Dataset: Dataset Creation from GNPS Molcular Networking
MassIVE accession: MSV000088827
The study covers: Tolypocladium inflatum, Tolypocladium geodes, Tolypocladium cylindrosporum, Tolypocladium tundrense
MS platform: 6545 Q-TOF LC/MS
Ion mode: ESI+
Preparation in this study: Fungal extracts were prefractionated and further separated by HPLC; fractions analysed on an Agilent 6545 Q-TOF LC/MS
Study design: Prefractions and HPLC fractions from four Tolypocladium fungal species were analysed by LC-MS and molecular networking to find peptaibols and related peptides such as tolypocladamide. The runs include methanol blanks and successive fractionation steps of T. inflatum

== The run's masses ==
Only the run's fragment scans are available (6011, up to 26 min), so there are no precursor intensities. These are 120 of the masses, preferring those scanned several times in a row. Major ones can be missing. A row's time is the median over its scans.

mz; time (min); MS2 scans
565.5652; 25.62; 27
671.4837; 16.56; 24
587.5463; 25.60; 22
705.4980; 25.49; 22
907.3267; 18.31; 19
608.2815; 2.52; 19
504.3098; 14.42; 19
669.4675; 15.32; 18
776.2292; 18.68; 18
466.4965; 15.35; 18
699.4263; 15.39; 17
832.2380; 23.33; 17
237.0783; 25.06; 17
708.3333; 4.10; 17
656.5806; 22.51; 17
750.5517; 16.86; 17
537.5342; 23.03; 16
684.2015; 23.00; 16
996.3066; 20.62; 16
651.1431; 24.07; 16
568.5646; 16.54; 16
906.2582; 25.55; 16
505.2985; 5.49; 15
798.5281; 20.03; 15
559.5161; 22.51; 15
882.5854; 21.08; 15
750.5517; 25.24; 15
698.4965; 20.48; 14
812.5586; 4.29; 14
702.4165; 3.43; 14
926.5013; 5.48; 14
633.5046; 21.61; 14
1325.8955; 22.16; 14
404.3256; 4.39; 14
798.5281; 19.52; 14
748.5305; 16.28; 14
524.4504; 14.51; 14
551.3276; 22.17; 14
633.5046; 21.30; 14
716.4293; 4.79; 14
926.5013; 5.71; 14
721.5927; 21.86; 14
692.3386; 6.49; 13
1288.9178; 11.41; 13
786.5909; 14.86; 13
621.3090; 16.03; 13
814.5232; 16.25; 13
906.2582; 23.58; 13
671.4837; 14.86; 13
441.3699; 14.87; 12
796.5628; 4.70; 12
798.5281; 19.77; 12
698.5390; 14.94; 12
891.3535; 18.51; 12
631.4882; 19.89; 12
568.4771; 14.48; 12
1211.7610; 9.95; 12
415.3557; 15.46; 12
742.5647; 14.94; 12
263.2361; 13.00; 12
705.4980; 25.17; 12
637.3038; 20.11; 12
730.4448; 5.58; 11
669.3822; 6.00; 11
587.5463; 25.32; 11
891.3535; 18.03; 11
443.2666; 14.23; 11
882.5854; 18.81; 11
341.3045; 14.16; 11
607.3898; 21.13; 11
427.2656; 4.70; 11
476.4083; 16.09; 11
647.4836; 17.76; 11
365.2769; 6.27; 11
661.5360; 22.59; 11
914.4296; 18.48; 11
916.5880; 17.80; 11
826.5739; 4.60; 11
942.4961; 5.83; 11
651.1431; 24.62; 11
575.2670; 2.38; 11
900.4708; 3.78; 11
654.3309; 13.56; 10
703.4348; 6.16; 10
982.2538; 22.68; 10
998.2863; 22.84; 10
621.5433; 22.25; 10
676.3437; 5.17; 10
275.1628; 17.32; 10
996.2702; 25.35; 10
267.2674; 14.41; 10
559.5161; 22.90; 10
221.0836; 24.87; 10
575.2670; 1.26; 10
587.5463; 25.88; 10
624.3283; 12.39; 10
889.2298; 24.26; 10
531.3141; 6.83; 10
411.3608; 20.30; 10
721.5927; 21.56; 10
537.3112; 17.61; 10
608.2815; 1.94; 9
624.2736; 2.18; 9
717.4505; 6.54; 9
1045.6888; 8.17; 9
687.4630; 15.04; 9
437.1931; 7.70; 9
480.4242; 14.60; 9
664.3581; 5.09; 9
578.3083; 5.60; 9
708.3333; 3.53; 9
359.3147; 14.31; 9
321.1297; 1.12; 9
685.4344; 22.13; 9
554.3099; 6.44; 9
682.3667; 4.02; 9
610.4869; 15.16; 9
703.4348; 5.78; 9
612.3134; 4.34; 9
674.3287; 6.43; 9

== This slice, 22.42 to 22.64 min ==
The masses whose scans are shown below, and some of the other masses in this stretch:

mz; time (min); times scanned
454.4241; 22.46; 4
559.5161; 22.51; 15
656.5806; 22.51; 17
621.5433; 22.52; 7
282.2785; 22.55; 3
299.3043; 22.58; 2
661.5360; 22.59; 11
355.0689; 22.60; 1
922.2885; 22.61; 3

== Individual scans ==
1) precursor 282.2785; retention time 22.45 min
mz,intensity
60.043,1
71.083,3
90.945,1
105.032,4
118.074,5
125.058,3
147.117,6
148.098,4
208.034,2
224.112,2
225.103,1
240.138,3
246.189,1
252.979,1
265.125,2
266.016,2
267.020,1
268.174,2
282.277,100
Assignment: Tentative composition C18H36NO+. Possibly formed in the source.

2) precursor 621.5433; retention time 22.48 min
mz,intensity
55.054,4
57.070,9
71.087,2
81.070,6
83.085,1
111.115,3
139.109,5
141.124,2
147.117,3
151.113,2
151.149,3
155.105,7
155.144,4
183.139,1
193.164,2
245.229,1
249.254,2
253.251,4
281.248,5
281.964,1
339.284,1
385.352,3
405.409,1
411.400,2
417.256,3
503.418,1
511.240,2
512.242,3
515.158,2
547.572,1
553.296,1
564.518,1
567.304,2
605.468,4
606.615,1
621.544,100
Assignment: Tentative composition C39H73O5+.

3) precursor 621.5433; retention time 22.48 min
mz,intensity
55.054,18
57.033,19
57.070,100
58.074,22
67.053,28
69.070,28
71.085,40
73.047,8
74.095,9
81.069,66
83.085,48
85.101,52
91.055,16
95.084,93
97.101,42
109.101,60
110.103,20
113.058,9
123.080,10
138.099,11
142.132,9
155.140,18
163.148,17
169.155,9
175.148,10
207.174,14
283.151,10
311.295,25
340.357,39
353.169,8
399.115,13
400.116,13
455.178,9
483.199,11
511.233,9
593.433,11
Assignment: The ion is C39H73O5+. Class: Glycerolipids.
Peak assignments: 311.295 C20H39O2+; 207.174 C14H23O+; 175.148 C13H19+; 163.148 C12H19+; 123.080 C8H11O+; 109.101 C8H13+; 97.101 C7H13+; 91.055 C7H7+; 85.101 C6H13+; 83.085 C6H11+; 81.069 C6H9+; 71.085 C5H11+; 69.070 C5H9+; 67.053 C5H7+; 57.070 C4H9+; 57.033 C3H5O+; 55.054 C4H7+

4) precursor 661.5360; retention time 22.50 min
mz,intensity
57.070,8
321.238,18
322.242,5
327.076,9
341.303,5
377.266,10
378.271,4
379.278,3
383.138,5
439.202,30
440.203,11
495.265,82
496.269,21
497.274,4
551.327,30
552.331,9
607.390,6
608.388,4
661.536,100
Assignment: Tentative composition C39H74NaO6+. Much of the strong signal is not assigned to this ion.

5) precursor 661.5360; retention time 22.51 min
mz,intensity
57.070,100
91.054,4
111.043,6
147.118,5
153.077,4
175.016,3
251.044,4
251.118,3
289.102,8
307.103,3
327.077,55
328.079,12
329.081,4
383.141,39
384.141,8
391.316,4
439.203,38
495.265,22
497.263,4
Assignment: Tentative composition C39H74NaO6+. This scan alone may not settle the call.

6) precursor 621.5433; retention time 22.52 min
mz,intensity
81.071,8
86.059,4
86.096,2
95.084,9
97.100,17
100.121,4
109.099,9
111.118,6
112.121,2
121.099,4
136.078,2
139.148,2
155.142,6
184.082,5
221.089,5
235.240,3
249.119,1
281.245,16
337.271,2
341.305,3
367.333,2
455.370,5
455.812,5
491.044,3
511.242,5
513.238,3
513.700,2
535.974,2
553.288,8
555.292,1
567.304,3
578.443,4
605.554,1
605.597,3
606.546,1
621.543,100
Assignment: By mass alone: 139.148 C10H19+, 86.096 C5H12N+, 86.059 C4H8NO+.

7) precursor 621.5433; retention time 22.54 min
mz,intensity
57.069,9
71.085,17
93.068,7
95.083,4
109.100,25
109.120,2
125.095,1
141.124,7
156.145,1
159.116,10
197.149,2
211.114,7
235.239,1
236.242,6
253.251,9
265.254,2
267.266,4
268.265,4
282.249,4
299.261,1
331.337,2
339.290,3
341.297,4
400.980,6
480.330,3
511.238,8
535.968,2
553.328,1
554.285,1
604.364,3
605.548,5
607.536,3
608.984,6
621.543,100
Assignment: Tentative composition C39H73O5+.

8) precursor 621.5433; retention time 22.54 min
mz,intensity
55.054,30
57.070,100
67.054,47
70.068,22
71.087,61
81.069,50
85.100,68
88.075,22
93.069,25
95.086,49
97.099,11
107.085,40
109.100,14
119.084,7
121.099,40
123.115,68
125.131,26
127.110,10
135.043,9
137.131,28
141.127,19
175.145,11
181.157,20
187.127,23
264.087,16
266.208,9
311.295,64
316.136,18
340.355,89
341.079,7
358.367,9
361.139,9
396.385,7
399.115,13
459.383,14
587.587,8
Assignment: Likely formula C39H72O5 ([M+H]+, ion C39H73O5+).

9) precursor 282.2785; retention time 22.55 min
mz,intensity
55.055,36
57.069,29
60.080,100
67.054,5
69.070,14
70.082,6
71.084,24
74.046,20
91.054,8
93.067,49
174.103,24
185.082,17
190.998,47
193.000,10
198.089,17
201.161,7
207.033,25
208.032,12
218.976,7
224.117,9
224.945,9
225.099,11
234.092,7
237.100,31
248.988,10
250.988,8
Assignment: The ion is C18H36NO+. Much of the strong signal is not assigned to this ion.

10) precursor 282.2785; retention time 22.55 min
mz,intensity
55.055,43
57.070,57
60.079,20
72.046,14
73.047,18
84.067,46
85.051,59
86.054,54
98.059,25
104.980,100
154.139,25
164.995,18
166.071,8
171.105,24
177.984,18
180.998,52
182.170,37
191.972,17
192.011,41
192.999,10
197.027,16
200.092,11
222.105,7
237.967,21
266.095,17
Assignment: Tentative composition C18H36NO+. Much of the strong signal is not assigned to this ion.

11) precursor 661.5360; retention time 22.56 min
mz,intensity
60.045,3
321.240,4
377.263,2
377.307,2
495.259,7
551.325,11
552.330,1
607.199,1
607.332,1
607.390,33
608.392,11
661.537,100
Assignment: Tentative composition C39H74NaO6+. This scan alone may not settle the call.

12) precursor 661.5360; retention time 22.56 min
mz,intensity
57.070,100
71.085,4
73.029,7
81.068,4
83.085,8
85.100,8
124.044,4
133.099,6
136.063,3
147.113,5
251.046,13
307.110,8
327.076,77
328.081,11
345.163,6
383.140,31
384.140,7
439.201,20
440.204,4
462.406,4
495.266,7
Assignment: Tentative composition C39H74NaO6+. This scan alone may not settle the call.

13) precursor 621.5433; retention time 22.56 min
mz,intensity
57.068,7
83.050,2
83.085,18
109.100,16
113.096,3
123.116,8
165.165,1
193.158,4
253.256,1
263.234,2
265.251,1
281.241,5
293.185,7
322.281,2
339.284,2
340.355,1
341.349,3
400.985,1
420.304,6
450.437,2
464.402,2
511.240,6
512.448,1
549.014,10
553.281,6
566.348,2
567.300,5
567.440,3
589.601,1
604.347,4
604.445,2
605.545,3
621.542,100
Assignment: Tentative composition C39H73O5+.

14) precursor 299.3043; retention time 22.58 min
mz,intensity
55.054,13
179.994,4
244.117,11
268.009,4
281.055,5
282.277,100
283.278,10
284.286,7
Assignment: The ion is C18H39N2O+. Possibly formed in the source.

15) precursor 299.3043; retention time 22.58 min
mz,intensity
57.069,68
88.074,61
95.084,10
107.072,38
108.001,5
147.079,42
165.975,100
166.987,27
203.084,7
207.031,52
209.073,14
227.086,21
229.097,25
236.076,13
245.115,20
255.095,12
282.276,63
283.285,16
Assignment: The ion is C18H39N2O+. Possibly formed in the source. Much of the strong signal is not assigned to this ion.

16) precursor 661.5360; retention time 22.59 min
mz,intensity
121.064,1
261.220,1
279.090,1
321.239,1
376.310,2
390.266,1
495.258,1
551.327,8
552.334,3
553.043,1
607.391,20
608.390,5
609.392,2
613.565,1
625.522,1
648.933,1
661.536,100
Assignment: Tentative composition C39H74NaO6+. This scan alone may not settle the call.

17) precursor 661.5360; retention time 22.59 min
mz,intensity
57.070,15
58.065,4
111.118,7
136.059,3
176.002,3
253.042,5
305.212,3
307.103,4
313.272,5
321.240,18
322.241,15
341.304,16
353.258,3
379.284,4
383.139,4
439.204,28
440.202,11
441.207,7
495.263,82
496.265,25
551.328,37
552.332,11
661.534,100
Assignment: Tentative composition C39H74NaO6+. Much of the strong signal is not assigned to this ion.

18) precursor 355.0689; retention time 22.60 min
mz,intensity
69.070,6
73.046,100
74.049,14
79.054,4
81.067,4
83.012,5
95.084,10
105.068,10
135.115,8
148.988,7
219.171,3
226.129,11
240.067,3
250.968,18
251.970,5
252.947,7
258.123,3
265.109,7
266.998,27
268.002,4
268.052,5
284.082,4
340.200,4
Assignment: Likely siloxane background ion.

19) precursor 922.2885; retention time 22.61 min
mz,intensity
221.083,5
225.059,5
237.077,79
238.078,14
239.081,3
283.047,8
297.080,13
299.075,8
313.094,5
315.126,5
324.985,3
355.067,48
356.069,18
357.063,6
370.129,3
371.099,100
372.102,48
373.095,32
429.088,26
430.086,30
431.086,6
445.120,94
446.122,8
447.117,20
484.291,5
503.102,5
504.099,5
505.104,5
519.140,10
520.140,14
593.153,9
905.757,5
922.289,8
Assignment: Likely siloxane background ion. This scan alone may not settle the call.

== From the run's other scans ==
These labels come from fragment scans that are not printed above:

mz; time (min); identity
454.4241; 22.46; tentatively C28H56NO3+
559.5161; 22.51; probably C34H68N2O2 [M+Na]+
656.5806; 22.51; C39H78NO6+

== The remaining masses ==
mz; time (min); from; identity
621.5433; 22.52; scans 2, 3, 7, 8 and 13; probably C39H72O5 [M+H]+
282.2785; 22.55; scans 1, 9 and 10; tentatively C18H36NO+
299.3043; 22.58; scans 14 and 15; probably C18H39N2O+
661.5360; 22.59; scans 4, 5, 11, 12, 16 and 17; tentatively C39H74NaO6+ (the spectrum may be mixed)
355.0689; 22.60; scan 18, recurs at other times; probably a siloxane background ion (perhaps background, or a peak's tail)
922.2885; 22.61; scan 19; probably a siloxane background ion